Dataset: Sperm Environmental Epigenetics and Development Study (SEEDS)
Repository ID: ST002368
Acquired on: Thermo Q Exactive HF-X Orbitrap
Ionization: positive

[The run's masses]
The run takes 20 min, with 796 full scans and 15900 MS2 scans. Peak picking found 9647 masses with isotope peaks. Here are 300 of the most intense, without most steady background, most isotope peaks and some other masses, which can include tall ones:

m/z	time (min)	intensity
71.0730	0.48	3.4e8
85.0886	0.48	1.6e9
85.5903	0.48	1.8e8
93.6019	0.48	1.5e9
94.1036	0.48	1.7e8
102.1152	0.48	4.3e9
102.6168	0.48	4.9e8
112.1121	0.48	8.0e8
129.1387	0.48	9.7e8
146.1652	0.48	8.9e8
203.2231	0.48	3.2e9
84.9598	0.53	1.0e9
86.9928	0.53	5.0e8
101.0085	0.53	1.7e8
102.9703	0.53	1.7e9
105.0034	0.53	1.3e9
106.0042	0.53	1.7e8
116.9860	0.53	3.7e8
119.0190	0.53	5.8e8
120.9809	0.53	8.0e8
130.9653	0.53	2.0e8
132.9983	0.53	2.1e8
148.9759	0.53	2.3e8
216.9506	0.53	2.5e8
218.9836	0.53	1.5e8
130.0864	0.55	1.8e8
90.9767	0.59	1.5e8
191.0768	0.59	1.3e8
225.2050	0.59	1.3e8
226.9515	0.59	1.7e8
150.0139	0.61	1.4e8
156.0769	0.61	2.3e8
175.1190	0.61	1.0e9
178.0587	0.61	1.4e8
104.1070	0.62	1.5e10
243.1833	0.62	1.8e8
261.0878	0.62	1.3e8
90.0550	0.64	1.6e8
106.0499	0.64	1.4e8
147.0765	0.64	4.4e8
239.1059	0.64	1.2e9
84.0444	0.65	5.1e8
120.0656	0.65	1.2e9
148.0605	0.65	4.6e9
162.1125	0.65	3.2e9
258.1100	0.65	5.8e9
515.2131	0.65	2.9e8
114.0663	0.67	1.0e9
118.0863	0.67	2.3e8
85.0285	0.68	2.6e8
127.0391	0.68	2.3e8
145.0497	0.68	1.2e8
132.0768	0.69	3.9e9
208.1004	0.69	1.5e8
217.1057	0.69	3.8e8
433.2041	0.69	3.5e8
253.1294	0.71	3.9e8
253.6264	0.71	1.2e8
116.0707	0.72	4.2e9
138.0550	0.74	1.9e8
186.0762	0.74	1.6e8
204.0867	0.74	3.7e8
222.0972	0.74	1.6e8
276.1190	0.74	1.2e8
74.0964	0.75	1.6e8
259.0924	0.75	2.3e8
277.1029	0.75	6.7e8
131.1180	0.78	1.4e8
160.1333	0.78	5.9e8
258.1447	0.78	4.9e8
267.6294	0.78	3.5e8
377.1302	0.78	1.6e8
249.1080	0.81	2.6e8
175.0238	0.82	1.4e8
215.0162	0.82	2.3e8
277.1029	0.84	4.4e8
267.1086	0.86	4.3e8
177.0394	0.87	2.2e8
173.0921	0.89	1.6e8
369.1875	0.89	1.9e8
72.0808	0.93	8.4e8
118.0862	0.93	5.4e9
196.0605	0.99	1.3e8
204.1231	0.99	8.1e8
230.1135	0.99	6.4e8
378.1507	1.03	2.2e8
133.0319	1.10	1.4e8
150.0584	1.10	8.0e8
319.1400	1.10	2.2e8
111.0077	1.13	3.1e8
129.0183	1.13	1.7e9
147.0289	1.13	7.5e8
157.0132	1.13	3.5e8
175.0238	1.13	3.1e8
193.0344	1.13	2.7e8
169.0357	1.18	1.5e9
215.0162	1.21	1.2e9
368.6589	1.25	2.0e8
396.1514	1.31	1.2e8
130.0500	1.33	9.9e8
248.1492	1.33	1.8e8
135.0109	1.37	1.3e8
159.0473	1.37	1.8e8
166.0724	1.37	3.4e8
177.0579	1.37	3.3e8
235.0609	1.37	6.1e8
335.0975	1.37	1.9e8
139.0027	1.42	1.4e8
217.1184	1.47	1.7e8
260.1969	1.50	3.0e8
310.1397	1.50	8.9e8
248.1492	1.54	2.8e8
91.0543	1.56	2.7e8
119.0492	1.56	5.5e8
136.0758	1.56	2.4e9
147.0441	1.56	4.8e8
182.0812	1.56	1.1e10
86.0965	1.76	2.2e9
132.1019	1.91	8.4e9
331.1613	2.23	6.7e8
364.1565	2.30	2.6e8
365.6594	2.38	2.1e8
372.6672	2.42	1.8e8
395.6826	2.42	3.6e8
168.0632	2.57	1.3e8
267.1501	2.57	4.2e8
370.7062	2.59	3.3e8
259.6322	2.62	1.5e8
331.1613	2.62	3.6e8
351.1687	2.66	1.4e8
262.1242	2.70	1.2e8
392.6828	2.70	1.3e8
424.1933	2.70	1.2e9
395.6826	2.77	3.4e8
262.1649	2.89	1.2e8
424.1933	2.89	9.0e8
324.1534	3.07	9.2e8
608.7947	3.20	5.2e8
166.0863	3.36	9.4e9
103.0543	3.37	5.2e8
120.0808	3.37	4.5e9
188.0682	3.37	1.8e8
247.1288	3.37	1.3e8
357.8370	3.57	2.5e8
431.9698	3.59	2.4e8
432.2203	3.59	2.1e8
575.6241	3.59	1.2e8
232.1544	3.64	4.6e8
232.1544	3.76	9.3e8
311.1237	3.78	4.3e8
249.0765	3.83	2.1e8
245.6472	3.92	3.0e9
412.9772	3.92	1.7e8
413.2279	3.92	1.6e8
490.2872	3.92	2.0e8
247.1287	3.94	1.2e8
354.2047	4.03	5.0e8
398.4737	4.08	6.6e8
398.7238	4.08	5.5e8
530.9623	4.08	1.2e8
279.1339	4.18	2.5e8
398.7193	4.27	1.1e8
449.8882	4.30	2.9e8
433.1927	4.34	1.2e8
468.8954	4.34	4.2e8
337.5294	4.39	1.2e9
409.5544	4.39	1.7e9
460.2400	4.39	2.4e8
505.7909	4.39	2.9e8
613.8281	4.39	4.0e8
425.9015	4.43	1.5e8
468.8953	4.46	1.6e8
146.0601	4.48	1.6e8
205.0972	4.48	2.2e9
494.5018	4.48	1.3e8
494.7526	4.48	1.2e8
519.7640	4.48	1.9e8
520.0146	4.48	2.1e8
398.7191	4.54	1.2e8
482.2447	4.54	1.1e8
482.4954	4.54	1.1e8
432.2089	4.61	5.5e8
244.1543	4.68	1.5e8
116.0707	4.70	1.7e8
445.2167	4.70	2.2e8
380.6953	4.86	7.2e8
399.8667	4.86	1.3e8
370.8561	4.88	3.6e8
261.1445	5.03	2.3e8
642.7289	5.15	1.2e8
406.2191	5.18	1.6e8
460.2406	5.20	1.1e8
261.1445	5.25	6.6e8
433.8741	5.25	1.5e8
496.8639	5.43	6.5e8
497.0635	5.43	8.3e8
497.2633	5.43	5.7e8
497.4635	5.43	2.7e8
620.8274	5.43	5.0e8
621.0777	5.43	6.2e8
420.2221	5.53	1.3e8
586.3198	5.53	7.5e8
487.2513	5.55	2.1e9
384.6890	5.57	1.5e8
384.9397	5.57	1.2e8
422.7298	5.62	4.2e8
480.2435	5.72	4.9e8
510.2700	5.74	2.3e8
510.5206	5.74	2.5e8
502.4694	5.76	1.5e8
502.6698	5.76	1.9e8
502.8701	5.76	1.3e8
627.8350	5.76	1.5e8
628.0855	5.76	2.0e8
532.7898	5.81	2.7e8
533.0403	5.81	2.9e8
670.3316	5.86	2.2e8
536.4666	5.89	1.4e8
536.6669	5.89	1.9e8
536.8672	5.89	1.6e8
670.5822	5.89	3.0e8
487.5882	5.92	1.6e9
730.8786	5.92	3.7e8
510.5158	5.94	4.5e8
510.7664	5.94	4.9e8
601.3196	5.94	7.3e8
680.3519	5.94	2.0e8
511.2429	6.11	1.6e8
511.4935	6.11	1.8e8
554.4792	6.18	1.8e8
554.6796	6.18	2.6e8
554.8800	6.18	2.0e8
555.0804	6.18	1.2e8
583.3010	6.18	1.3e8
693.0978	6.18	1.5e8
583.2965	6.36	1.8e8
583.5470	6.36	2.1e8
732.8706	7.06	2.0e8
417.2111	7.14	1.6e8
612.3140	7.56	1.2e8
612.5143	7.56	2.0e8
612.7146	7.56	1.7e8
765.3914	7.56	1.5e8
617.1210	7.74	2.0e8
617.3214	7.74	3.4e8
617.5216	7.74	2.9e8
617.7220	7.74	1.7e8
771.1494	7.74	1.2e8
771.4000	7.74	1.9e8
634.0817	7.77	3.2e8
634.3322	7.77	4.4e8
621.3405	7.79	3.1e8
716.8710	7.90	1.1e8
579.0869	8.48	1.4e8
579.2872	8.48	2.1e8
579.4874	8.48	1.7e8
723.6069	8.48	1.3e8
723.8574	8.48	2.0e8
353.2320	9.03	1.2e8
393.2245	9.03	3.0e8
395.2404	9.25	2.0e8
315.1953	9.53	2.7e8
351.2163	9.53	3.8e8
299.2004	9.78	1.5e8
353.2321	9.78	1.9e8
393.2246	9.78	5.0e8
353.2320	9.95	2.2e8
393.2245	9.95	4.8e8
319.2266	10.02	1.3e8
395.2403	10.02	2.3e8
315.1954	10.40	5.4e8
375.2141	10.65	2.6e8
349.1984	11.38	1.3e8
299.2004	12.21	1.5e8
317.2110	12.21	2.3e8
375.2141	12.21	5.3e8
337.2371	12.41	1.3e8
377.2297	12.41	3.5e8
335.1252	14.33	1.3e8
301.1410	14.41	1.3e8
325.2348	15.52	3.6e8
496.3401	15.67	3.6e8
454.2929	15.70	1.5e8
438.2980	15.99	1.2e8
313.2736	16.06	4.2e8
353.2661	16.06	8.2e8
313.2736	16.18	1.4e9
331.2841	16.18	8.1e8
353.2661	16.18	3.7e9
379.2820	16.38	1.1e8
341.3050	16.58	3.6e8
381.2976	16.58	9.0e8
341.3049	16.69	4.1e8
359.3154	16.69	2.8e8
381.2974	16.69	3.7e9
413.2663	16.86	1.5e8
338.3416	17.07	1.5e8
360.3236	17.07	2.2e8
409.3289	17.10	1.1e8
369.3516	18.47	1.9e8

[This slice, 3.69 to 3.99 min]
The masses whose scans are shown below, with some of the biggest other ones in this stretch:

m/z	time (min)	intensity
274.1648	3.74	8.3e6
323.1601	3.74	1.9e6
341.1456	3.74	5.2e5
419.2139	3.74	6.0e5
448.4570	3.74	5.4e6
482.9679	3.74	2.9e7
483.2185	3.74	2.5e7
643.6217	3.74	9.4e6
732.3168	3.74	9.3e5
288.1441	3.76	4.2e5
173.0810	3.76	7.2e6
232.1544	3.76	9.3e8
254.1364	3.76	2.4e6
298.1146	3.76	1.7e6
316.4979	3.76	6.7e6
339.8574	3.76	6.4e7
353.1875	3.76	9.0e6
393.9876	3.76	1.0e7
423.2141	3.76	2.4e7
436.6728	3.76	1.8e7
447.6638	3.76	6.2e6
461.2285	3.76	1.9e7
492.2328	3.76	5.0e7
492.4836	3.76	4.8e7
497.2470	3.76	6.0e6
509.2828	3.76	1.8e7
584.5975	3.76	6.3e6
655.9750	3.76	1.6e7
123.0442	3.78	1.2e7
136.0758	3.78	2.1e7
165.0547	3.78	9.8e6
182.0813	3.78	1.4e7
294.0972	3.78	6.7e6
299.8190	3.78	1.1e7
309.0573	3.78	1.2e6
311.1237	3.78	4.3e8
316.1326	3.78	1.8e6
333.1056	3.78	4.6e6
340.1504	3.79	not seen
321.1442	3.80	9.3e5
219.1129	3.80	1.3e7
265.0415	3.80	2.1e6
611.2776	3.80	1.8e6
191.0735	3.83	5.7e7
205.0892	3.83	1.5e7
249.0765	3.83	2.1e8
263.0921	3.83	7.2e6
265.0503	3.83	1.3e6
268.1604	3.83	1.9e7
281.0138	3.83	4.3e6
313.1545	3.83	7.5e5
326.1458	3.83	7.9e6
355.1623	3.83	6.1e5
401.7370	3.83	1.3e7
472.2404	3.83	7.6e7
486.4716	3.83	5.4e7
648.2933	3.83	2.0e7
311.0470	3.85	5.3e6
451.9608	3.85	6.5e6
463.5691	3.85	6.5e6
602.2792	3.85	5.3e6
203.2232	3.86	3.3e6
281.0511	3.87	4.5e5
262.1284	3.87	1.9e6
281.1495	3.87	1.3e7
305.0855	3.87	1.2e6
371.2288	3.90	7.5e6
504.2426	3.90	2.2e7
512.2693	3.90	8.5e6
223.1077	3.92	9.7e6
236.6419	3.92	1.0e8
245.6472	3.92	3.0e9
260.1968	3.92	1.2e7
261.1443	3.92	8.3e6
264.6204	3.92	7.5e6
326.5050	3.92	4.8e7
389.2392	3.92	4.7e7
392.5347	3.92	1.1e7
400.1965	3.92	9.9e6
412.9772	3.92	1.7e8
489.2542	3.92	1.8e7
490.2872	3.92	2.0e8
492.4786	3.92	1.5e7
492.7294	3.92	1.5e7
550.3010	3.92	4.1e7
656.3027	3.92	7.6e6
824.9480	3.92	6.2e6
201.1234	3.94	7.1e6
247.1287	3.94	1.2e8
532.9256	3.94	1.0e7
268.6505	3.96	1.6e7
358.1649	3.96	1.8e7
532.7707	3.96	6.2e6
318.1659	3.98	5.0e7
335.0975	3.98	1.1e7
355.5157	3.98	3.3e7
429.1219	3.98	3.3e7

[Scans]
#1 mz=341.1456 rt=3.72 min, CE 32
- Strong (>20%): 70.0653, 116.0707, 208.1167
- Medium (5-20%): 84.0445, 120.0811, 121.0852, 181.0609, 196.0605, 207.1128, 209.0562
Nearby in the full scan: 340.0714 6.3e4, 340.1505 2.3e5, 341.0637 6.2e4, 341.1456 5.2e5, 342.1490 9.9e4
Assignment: The ion is C14H21N4O6+. Estimated probability 1.00.
Assigned peaks: 209.0562 C9H9N2O4+ (loss of C5H12N2O2) | 207.1128 C11H15N2O2+ (loss of C3H6N2O4) | 196.0605 C9H10NO4+ (loss of C5H11N3O2) | 181.0609 C8H9N2O3+ (loss of C6H12N2O3) | 121.0852 C5H13O3+ | 120.0811 C8H10N+ | 116.0707 C5H10NO2+ | 84.0445 C4H6NO+ | 70.0653 C4H8N+

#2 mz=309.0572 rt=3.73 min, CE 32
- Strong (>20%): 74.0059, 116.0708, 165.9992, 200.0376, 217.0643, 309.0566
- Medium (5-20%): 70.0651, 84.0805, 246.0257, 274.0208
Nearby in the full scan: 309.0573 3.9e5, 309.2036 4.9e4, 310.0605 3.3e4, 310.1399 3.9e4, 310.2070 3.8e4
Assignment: C10H17N2O5S2+; most likely C10H16N2O5S2 as [M+H]+. No structure assigned. Estimated probability 0.99. Class: Carboxylic acids and derivatives.
Assigned peaks: 309.0566 C10H17N2O5S2+ precursor | 274.0208 C10H12NO4S2+ (loss of H2O + NH3) | 246.0257 C9H12NO3S2+ (loss of CH5NO2) | 217.0643 C8H13N2O3S+ (loss of C2H4O2S) | 200.0376 C8H10NO3S+ (loss of C2H7NO2S) | 165.9992 C4H8NO2S2+ (loss of C6H9NO3) | 116.0708 C5H10NO2+ (loss of C5H7NO3S2) | 84.0805 C5H10N+ | 74.0059 C2H4NS+ | 70.0651 C4H8N+
Structure candidates for C10H16N2O5S2 [M+H]+, most likely first: NC(CSSCC(=O)O)C(=O)N1CCCC1C(=O)O (in silico) 0.22 | something else 0.78

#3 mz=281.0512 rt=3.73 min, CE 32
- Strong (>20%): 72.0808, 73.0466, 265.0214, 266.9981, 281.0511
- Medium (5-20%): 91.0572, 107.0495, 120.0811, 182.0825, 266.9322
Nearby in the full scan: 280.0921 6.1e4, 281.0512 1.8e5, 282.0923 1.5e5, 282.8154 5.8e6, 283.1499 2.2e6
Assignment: Likely siloxane background ion. Estimated probability 0.95.

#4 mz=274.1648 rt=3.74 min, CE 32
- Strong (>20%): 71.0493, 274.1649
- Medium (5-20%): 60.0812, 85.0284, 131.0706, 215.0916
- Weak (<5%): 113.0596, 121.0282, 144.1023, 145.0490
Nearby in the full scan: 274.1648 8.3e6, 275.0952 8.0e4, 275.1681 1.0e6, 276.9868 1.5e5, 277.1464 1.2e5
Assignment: C13H24NO5+; most likely C13H23NO5 as [M+H]+. No structure assigned. Estimated probability 0.72.
Assigned peaks: 274.1649 C13H24NO5+ precursor | 215.0916 C10H15O5+ (loss of C3H9N) | 144.1023 C7H14NO2+ (loss of C6H10O3) | 131.0706 C6H11O3+ (loss of C7H13NO2) | 113.0596 C6H9O2+ (loss of C7H15NO3) | 85.0284 C4H5O2+ (loss of C9H19NO3) | 71.0493 C4H7O+ | 60.0812 C3H10N+

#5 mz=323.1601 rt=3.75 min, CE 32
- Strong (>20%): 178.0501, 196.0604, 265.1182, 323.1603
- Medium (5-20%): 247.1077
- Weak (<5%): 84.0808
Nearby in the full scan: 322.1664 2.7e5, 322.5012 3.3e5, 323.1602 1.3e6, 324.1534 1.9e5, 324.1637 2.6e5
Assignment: Best ion formula, uncertain: C16H23N2O5+. Estimated probability 0.64.
Assigned peaks: 323.1603 C16H23N2O5+ precursor | 265.1182 C13H17N2O4+ (loss of C3H6O) | 247.1077 C13H15N2O3+ (loss of C3H8O2) | 196.0604 C9H10NO4+ (loss of C7H13NO) | 178.0501 C9H8NO3+ (loss of C7H15NO2)

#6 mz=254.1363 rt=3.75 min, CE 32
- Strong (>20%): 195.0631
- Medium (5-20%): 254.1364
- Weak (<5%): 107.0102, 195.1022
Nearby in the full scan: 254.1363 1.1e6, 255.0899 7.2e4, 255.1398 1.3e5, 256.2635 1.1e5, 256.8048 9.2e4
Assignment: Tentatively the lipid CAR 4:0 (C11H21NO4, [M+Na]+). Estimated probability 0.60.
Assigned peaks: 254.1364 C11H21NNaO4+ precursor | 195.0631 C8H12NaO4+ (loss of C3H9N) | 107.0102 C4H4NaO2+ (loss of C7H17NO2)

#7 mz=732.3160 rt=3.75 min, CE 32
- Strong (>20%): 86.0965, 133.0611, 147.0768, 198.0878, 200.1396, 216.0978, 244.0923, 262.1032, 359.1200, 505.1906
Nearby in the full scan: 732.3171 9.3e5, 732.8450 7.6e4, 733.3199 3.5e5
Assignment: Formula only (level 4): C37H42FN7O8, [M+H]+.
Assigned peaks: 244.0923 C9H14N3O5+ | 216.0978 C8H14N3O4+ | 200.1396 C9H18N3O2+ | 147.0768 C5H11N2O3+ | 133.0611 C4H9N2O3+ | 86.0965 C5H12N+

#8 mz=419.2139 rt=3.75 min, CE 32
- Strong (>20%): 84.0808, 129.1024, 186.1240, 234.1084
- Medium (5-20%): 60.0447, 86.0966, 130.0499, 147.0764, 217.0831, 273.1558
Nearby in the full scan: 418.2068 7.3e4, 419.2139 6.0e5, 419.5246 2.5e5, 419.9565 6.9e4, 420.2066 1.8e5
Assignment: Best ion formula, uncertain: C17H31N4O8+. Estimated probability 0.55.
Assigned peaks: 273.1558 C11H21N4O4+ (loss of C6H10O4) | 234.1084 C8H16N3O5+ (loss of C9H15NO3) | 186.1240 C8H16N3O2+ | 147.0764 C5H11N2O3+ | 130.0499 C5H8NO3+ | 129.1024 C6H13N2O+ | 86.0966 C5H12N+ | 84.0808 C5H10N+ | 60.0447 C2H6NO+

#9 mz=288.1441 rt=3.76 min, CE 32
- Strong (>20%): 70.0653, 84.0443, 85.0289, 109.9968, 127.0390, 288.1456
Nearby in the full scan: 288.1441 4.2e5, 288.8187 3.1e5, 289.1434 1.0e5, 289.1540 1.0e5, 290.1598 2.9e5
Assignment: C13H22NO6+; most likely C13H21NO6 as [M+H]+. No structure assigned. Estimated probability 0.91. Class: Fatty Acyls. This scan alone may not settle the call.
Assigned peaks: 288.1456 C13H22NO6+ precursor | 127.0390 C6H7O3+ (loss of C7H15NO3) | 85.0289 C4H5O2+ | 84.0443 C4H6NO+ | 70.0653 C4H8N+

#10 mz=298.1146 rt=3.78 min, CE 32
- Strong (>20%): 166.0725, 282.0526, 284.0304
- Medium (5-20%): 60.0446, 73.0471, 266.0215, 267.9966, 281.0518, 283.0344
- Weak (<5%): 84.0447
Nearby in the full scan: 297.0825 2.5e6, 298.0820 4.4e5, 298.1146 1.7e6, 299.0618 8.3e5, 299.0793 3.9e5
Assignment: The ion is C11H16N5O5+. Estimated probability 0.99. Class: Purine nucleosides.
Assigned peaks: 166.0725 C6H8N5O+ (loss of C5H8O4) | 84.0447 C4H6NO+ | 60.0446 C2H6NO+

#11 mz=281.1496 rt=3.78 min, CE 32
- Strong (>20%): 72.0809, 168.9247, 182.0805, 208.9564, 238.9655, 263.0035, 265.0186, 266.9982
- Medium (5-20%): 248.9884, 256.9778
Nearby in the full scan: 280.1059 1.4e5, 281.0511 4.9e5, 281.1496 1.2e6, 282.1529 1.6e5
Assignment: [M+H]+ of C14H20N2O4; probably Val-Tyr, CC(C)C(N)C(=O)NC(Cc1ccc(O)cc1)C(=O)O or a near isomer. Some main peaks are unassigned, so the spectrum may be mixed.

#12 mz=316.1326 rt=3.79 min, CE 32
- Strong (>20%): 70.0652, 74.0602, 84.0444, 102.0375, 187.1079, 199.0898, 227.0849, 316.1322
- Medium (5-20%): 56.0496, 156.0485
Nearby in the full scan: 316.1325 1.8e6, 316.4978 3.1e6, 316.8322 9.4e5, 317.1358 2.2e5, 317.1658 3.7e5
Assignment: Ranked ion formulas (unconfirmed): C13H22N3O4S+ 0.60. If right, neutral C13H21N3O4S, [M+H]+. Under C13H22N3O4S+: fragments: 227.0849 C10H15N2O2S+, 199.0898 C9H15N2OS+, 187.1079 C8H15N2O3+, 156.0485 C7H10NOS+, 102.0375 C4H8NS+, 84.0444 C4H6NO+, 74.0602 C3H8NO+, 70.0652 C4H8N+, 56.0496 C3H6N+. The spectrum may be mixed.

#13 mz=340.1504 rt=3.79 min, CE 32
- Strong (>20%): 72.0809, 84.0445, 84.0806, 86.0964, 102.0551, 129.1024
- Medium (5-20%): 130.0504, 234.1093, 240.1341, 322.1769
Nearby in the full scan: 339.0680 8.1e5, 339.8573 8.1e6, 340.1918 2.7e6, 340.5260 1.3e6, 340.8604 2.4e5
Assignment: C15H22N3O6+; most likely C15H21N3O6 as [M+H]+. No structure assigned. Estimated probability 0.96. Class: Polypeptides.
Assigned peaks: 240.1341 C11H18N3O3+ (loss of C4H4O3) | 234.1093 C8H16N3O5+ (loss of C7H6O) | 130.0504 C5H8NO3+ | 129.1024 C6H13N2O+ | 102.0551 C4H8NO2+ | 86.0964 C5H12N+ | 84.0806 C5H10N+ | 84.0445 C4H6NO+ | 72.0809 C4H10N+
Structure candidates for C15H21N3O6 [M+H]+, most likely first: Ser-Phe-Ser, NC(CO)C(=O)NC(Cc1ccccc1)C(=O)NC(CO)C(=O)O 0.10 | Phe-Ser-Ser, NC(Cc1ccccc1)C(=O)NC(CO)C(=O)NC(CO)C(=O)O 0.04 | something else 0.86

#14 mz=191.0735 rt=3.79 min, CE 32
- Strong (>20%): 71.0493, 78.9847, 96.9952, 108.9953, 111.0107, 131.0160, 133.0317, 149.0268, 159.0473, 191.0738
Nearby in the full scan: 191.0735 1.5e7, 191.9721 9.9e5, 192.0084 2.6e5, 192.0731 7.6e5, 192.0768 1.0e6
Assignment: Level 4: C8H15O3S+.
Assigned peaks: 191.0738 C8H15O3S+ precursor | 159.0473 C7H11O2S+ (loss of CH4O) | 149.0268 C5H9O3S+ (loss of C3H6) | 133.0317 C5H9O2S+ (loss of C3H6O) | 131.0160 C5H7O2S+ (loss of C3H8O) | 111.0107 C2H7O3S+ (loss of C6H8) | 108.9953 C2H5O3S+ (loss of C6H10) | 96.9952 CH5O3S+ (loss of C7H10) | 78.9847 CH3O2S+ (loss of C7H12O) | 71.0493 C4H7O+ (loss of C4H8O2S)

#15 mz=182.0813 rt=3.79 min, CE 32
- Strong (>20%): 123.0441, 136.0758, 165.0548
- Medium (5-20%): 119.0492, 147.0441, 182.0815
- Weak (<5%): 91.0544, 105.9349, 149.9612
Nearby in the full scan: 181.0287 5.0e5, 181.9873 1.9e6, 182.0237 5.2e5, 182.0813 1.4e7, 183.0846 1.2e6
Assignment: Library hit: Tyrosine; C9H11NO3; [M+H]+; c1(CC(N)C(=O)O)ccc(O)cc1. Class: Organic acids and derivatives > Carboxylic acids and derivatives.
Assigned peaks: 182.0815 C9H12NO3+ precursor | 165.0548 C9H9O3+ (loss of NH3) | 147.0441 C9H7O2+ (loss of H2O + NH3) | 136.0758 C8H10NO+ (loss of CH2O2) | 123.0441 C7H7O2+ (loss of C2H5NO) | 119.0492 C8H7O+ (loss of CH5NO2) | 91.0544 C7H7+ (loss of C2H5NO3)

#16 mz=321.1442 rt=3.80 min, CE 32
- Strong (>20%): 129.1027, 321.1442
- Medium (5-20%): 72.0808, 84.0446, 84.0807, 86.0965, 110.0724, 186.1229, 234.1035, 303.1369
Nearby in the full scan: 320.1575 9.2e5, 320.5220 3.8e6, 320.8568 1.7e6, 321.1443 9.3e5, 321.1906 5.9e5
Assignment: Best ion formula, uncertain: C16H21N2O5+. Another ion of the same compound would help confirm this. Estimated probability 0.59. The spectrum may be mixed.
Assigned peaks: 321.1442 C16H21N2O5+ precursor | 129.1027 C6H13N2O+ (loss of C10H8O4) | 86.0965 C5H12N+ | 84.0807 C5H10N+ | 84.0446 C4H6NO+ | 72.0808 C4H10N+

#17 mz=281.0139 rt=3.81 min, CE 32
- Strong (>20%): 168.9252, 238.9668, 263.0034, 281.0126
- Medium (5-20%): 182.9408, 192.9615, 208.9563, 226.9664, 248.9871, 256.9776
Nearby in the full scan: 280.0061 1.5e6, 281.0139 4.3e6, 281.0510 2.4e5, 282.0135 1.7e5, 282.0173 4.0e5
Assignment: Likely inorganic or metal-containing ion. Estimated probability 0.80.

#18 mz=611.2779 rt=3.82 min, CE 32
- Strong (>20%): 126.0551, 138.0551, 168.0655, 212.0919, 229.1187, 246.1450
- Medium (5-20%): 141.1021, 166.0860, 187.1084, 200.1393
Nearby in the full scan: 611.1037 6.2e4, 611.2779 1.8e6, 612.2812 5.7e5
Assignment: Low-mass fragments fit 168.0655 C8H10NO3+, 141.1021 C7H13N2O+, 138.0551 C7H8NO2+, 126.0551 C6H8NO2+.

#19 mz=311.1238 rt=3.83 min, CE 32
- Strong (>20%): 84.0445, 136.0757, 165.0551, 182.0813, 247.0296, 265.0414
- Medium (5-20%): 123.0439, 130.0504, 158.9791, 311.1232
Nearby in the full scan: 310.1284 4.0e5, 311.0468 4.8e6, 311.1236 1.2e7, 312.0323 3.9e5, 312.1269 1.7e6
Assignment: [M+H]+ of C14H18N2O6, probably Glutamyltyrosine, NC(CCC(=O)NC(Cc1ccc(O)cc1)C(=O)O)C(=O)O. Estimated probability 0.86. Class: Carboxylic acids and derivatives.
Assigned peaks: 311.1232 C14H19N2O6+ precursor | 182.0813 C9H12NO3+ (*NC(Cc1ccc(O)cc1)C(=O)O) | 165.0551 C9H9O3+ (*C(Cc1ccc(O)cc1)C(=O)O) | 158.9791 C4HNO6+• | 136.0757 C8H10NO+ tyrosine immonium | 130.0504 C5H8NO3+ (*C(=O)CCC(N)C(=O)O) | 123.0439 C7H7O2+ (loss of C7H12N2O4) | 84.0445 C4H6NO+
Structure candidates for C14H18N2O6 [M+H]+, most likely first: Glutamyltyrosine, NC(CCC(=O)NC(Cc1ccc(O)cc1)C(=O)O)C(=O)O 0.86 | something else 0.14

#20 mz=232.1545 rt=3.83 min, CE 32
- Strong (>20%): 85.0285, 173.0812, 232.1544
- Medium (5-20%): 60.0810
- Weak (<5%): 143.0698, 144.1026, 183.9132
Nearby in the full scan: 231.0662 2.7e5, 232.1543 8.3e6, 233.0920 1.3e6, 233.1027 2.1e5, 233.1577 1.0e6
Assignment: Appears at about the same time as scan 6, and together they fit one molecule, C11H21NO4, as [M+Na]+ there and [M+H]+ here. Going by this scan only: [M]+ of CAR 4:0, C11H22NO4; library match, given at the level the spectrum supports. Compound class: acylcarnitine.
Assigned peaks: 232.1544 C11H22NO4+ precursor | 173.0812 C8H13O4+ (loss of C3H9N) | 144.1026 C7H14NO2+ (loss of C4H8O2) | 85.0285 C4H5O2+ (loss of C7H17NO2) | 60.0810 C3H10N+ (loss of C8H12O4)

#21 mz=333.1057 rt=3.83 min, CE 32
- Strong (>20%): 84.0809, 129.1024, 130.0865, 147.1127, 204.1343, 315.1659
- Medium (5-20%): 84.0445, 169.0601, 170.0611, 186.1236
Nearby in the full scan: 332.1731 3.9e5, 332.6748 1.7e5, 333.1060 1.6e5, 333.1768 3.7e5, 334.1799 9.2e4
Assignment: Elutes with scan 19, and together they fit one molecule, C14H18N2O6, as [M+H]+ there and [M+Na]+ here. So this ion is probably C14H18N2NaO6+.
Assigned peaks: 170.0611 C11H8NO+ | 169.0601 C7H9N2O3+ (loss of C7H9NaO3) | 147.1127 C6H15N2O2+ (loss of C8H3NaO4) | 130.0865 C6H12NO2+ | 129.1024 C6H13N2O+ | 84.0809 C5H10N+ | 84.0445 C4H6NO+

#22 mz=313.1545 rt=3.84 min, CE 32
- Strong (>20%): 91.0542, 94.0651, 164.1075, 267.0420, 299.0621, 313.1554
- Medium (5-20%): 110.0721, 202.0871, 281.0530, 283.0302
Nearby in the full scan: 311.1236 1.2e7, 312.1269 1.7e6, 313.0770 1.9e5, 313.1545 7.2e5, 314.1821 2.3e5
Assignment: Low-mass fragments fit 164.1075 C10H14NO+, 94.0651 C6H8N+, 91.0542 C7H7+. The spectrum may be mixed.

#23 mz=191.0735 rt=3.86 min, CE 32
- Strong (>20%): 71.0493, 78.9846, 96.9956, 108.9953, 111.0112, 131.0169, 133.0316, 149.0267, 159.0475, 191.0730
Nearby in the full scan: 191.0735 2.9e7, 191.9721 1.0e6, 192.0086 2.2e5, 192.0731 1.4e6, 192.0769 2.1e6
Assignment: Precursor ion composition C8H15O3S+; no structure assigned.
Assigned peaks: 191.0730 C8H15O3S+ precursor | 159.0475 C7H11O2S+ (loss of CH4O) | 149.0267 C5H9O3S+ (loss of C3H6) | 133.0316 C5H9O2S+ (loss of C3H6O) | 131.0169 C5H7O2S+ (loss of C3H8O) | 111.0112 C2H7O3S+ (loss of C6H8) | 108.9953 C2H5O3S+ (loss of C6H10) | 96.9956 CH5O3S+ (loss of C7H10) | 78.9846 CH3O2S+ (loss of C7H12O) | 71.0493 C4H7O+ (loss of C4H8O2S)

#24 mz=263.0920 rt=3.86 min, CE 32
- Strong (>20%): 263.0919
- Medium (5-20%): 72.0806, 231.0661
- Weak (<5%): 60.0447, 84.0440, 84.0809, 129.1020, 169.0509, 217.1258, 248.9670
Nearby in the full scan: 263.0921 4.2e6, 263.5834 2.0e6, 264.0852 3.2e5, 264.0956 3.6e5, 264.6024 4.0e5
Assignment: Precursor loses CH4O to 231.0661. Low-mass fragments fit 169.0509 C9H5N4+, 129.1020 C6H13N2O+, 84.0809 C5H10N+, 84.0440 C4H6NO+, 72.0806 C4H10N+, 60.0447 C2H6NO+.

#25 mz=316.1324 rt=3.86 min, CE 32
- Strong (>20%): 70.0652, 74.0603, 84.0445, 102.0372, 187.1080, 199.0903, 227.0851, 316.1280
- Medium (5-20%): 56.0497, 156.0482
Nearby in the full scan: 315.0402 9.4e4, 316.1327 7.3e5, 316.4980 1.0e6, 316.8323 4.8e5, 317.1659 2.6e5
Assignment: Ranked ion formulas (unconfirmed): C13H22N3O4S+ 0.67. If right, neutral C13H21N3O4S, [M+H]+. Under C13H22N3O4S+: assigned product ions: 227.0851 C10H15N2O2S+, 199.0903 C9H15N2OS+, 187.1080 C8H15N2O3+, 156.0482 C7H10NOS+, 102.0372 C4H8NS+, 84.0445 C4H6NO+, 74.0603 C3H8NO+, 70.0652 C4H8N+, 56.0497 C3H6N+. The spectrum may be mixed.

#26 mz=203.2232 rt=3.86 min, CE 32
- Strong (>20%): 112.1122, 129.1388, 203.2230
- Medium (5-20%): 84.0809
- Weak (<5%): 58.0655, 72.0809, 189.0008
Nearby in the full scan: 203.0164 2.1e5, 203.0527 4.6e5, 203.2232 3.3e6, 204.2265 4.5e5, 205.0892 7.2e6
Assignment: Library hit: Spermine; C10H26N4; [M+H]+; NCCCNCCCCNCCCN. Compound class: Organic nitrogen compounds > Organonitrogen compounds.
Assigned peaks: 203.2230 C10H27N4+ precursor | 129.1388 C7H17N2+ (*CCCCNCCCN) | 84.0809 C5H10N+ | 72.0809 C4H10N+ (loss of C6H17N3) | 58.0655 C3H8N+ (loss of C7H19N3)

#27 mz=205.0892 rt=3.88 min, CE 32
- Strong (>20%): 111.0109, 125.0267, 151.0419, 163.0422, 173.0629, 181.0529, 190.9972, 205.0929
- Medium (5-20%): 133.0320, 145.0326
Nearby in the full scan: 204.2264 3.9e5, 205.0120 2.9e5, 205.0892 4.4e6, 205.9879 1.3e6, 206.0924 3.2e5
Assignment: Ranked ion formulas (unconfirmed): C9H17O3S+ 0.87. Under C9H17O3S+: fragment formulas: 173.0629 C8H13O2S+, 163.0422 C6H11O3S+, 151.0419 C5H11O3S+, 145.0326 C6H9O2S+, 133.0320 C5H9O2S+, 125.0267 C3H9O3S+, 111.0109 C2H7O3S+. Precursor loses CH4O to 173.0629, C3H6 to 163.0422.

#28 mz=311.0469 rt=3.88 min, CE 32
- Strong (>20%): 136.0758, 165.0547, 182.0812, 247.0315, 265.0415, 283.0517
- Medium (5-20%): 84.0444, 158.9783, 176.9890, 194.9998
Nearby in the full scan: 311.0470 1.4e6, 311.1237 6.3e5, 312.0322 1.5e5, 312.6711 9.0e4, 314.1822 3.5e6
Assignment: Precursor loses CO to 283.0517, CH2O2 to 265.0415, CH2O2 + H2O to 247.0315. Low-mass fragments fit 84.0444 C4H6NO+.

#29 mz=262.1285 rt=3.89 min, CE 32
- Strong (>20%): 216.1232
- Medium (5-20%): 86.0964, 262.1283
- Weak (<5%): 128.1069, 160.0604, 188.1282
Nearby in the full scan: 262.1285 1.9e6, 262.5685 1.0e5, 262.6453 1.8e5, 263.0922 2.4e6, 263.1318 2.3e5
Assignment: C11H20NO6+; most likely C11H19NO6 as [M+H]+. No structure assigned. Estimated probability 0.98. Class: Carboxylic acids and derivatives.
Assigned peaks: 262.1283 C11H20NO6+ precursor | 216.1232 C10H18NO4+ (loss of CH2O2) | 188.1282 C9H18NO3+ (loss of C2H2O3) | 86.0964 C5H12N+ (loss of C6H8O6)

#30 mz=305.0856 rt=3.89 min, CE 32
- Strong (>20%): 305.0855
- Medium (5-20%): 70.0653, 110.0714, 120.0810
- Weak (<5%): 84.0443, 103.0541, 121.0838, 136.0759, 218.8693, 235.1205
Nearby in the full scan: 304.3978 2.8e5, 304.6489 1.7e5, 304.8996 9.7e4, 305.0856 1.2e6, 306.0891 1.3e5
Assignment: C11H14N4NaO5+; most likely C11H14N4O5 as [M+Na]+. No structure assigned. Another ion of the same compound would help confirm this. Estimated probability 0.86.
Assigned peaks: 305.0855 C11H14N4NaO5+ precursor | 136.0759 C8H10NO+ (loss of C3H4N3NaO4) | 120.0810 C8H10N+ (loss of C3H4N3NaO5) | 110.0714 C5H8N3+ (loss of C6H6NNaO5) | 103.0541 C8H7+ | 84.0443 C4H6NO+ | 70.0653 C4H8N+

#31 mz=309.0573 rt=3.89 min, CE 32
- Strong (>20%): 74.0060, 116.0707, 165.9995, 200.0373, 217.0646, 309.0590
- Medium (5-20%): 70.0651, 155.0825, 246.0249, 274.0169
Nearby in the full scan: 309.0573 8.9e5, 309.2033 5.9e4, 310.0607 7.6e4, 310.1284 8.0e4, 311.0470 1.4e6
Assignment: C10H17N2O5S2+; most likely C10H16N2O5S2 as [M+H]+. No structure assigned. Estimated probability 0.98. Class: Carboxylic acids and derivatives.
Assigned peaks: 309.0590 C10H17N2O5S2+ precursor | 246.0249 C9H12NO3S2+ (loss of CH5NO2) | 217.0646 C8H13N2O3S+ (loss of C2H4O2S) | 200.0373 C8H10NO3S+ (loss of C2H7NO2S) | 165.9995 C4H8NO2S2+ (loss of C6H9NO3) | 155.0825 C7H11N2O2+ (loss of C3H6O3S2) | 116.0707 C5H10NO2+ (loss of C5H7NO3S2) | 74.0060 C2H4NS+ | 70.0651 C4H8N+
Structure candidates for C10H16N2O5S2 [M+H]+, most likely first: NC(CSSCC(=O)O)C(=O)N1CCCC1C(=O)O (in silico) 0.22 | something else 0.78

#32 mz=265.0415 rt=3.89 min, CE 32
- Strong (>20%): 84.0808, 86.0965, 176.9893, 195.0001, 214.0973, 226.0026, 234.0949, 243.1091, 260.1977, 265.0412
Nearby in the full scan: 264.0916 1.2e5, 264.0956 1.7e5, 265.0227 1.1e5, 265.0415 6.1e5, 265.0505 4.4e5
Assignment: Unassigned. The spectrum may be mixed.

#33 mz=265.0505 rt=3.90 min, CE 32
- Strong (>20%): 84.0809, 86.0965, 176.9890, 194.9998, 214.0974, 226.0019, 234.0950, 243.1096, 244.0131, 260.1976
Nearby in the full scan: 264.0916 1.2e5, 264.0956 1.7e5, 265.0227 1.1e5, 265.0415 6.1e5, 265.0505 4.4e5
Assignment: Low-mass fragments fit 86.0965 C5H12N+, 84.0809 C5H10N+. The spectrum may be mixed.

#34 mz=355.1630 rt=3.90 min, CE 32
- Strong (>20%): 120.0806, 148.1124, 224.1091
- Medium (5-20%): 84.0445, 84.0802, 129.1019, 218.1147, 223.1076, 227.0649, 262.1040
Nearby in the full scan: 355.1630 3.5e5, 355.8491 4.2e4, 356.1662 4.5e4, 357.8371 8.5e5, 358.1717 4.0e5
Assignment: Best ion formula, uncertain: C15H23N4O6+. This scan alone may not settle the call. Estimated probability 0.85.
Assigned peaks: 262.1040 C9H16N3O6+ (loss of C6H7N) | 223.1076 C11H15N2O3+ (loss of C4H8N2O3) | 148.1124 C10H14N+ | 129.1019 C6H13N2O+ | 120.0806 C8H10N+ | 84.0802 C5H10N+ | 84.0445 C4H6NO+

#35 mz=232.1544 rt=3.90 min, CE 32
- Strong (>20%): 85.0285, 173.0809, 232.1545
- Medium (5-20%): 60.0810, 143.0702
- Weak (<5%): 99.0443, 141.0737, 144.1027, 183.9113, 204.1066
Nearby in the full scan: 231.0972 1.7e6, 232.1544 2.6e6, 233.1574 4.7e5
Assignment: Appears at about the same time as scan 6, and together they fit one molecule, C11H21NO4, as [M+Na]+ there and [M+H]+ here. Going by this scan only: C11H22NO4, seen as [M]+: CAR 4:0. Class: acylcarnitine.
Assigned peaks: 232.1545 C11H22NO4+ precursor | 173.0809 C8H13O4+ (loss of C3H9N) | 144.1027 C7H14NO2+ (loss of C4H8O2) | 85.0285 C4H5O2+ (loss of C7H17NO2) | 60.0810 C3H10N+ (loss of C8H12O4)

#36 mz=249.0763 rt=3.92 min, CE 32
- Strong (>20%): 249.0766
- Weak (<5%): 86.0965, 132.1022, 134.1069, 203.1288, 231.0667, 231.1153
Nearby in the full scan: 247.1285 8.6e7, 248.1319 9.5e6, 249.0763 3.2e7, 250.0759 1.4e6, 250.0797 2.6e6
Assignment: Precursor loses H2O to 231.0667. Low-mass fragments fit 132.1022 C6H14NO2+, 86.0965 C5H12N+.

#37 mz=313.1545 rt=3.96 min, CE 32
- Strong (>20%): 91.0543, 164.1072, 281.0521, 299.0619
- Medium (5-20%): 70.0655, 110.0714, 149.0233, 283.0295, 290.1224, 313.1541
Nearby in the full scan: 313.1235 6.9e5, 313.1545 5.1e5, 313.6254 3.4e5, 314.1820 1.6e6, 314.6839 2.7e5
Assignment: Low-mass fragments fit 164.1072 C10H14NO+, 110.0714 C5H8N3+, 91.0543 C7H7+, 70.0655 C4H8N+. The spectrum may be mixed.

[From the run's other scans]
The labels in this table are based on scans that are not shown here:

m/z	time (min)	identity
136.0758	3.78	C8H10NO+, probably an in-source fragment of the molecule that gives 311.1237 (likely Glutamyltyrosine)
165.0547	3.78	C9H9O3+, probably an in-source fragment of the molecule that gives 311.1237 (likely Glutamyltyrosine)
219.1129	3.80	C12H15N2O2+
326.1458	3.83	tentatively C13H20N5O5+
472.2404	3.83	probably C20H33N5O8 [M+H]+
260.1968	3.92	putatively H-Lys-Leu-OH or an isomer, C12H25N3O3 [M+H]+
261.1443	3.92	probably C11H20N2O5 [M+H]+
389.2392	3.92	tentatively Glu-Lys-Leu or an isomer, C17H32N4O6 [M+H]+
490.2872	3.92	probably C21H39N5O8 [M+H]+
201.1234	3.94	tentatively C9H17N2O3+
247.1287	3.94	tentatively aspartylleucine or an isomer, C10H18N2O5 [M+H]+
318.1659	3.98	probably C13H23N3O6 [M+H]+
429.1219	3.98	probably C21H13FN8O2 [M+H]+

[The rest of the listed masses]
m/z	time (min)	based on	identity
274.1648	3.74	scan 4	probably C13H23NO5 [M+H]+
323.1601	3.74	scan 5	tentatively C16H23N2O5+
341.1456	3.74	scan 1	C14H21N4O6+
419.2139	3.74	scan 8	tentatively C17H31N4O8+
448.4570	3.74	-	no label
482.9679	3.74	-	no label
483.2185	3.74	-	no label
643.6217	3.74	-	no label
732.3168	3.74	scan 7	probably C37H42FN7O8 [M+H]+
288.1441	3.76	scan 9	probably C13H21NO6 [M+H]+
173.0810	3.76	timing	probably an in-source fragment of the molecule that gives 232.1544 (putatively CAR 4:0)
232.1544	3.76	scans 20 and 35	putatively CAR 4:0, C11H22NO4 [M]+
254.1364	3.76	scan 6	tentatively CAR 4:0, C11H21NO4 [M+Na]+
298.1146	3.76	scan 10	C11H16N5O5+
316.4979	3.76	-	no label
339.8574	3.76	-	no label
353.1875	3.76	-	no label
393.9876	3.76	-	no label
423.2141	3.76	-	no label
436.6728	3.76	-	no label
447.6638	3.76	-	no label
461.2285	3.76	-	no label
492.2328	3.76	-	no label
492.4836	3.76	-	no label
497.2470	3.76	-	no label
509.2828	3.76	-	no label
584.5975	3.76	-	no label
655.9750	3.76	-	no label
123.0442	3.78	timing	probably an in-source fragment of the molecule that gives 311.1237 (likely Glutamyltyrosine)
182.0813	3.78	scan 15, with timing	putatively Tyrosine, C9H11NO3 [M+H]+, though it may just be an in-source fragment of the molecule that gives 311.1237 (likely Glutamyltyrosine)
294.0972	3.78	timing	probably [M+H-NH3]+ of the molecule that gives 311.1237 (likely Glutamyltyrosine)
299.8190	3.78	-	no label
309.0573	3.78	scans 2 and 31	probably C10H16N2O5S2 [M+H]+
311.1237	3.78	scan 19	likely Glutamyltyrosine, C14H18N2O6 [M+H]+
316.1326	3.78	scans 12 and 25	no label
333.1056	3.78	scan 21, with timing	probably [M+Na]+ of the molecule that gives 311.1237 (likely Glutamyltyrosine)
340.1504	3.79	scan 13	probably C15H21N3O6 [M+H]+ (not in the survey scan, so doubtful)
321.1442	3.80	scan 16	tentatively C16H21N2O5+ (the spectrum may be mixed)
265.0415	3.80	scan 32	no label
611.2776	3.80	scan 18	no label
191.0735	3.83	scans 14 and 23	C8H15O3S+
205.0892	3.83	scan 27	no label
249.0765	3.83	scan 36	no label
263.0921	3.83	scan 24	no label
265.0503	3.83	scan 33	no label
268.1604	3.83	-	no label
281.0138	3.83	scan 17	probably an inorganic or metal-containing ion
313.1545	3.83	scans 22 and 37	no label
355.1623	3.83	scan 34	tentatively C15H23N4O6+
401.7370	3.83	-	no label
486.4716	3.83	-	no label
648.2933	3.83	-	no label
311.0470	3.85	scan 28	no label
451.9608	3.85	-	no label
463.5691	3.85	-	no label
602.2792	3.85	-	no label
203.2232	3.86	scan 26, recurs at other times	putatively Spermine, C10H26N4 [M+H]+ (perhaps background, or a peak's tail)
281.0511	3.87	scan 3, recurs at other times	probably a siloxane background ion (perhaps background, or a peak's tail)
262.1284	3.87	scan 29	probably C11H19NO6 [M+H]+
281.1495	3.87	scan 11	likely Val-Tyr or an isomer, C14H20N2O4 [M+H]+ (the spectrum may be mixed)
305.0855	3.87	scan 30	probably C11H14N4O5 [M+Na]+
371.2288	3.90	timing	probably [M+H-H2O]+ of the molecule that gives 389.2392 (tentatively Glu-Lys-Leu or an isomer)
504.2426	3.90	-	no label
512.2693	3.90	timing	probably [M+Na]+ of the molecule that gives 490.2872 (C21H39N5O8)
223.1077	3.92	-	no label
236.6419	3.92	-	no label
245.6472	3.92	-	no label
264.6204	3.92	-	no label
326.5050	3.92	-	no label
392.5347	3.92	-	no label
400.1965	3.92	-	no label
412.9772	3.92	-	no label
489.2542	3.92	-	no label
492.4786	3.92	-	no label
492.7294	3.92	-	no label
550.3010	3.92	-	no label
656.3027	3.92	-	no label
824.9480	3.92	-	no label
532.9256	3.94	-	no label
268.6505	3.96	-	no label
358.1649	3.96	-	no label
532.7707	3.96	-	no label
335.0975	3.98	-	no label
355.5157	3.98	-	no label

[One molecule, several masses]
- At 3.76 min, 2 masses probably come from one molecule, putatively CAR 4:0 (C11H22NO4): 232.1544 [M]+ and 173.0810 fragment.
- At 3.78 min, 6 masses probably come from one molecule, likely Glutamyltyrosine (C14H18N2O6): 311.1237 [M+H]+, 333.1056 [M+Na]+, 294.0972 [M+H-NH3]+, 123.0442 fragment, 136.0758 fragment and 165.0547 fragment.
- At 3.92 min, 2 masses probably come from one molecule, tentatively Glu-Lys-Leu or an isomer (C17H32N4O6): 389.2392 [M+H]+ and 371.2288 [M+H-H2O]+.
- At 3.92 min, 2 masses probably come from one molecule, C21H39N5O8: 490.2872 [M+H]+ and 512.2693 [M+Na]+.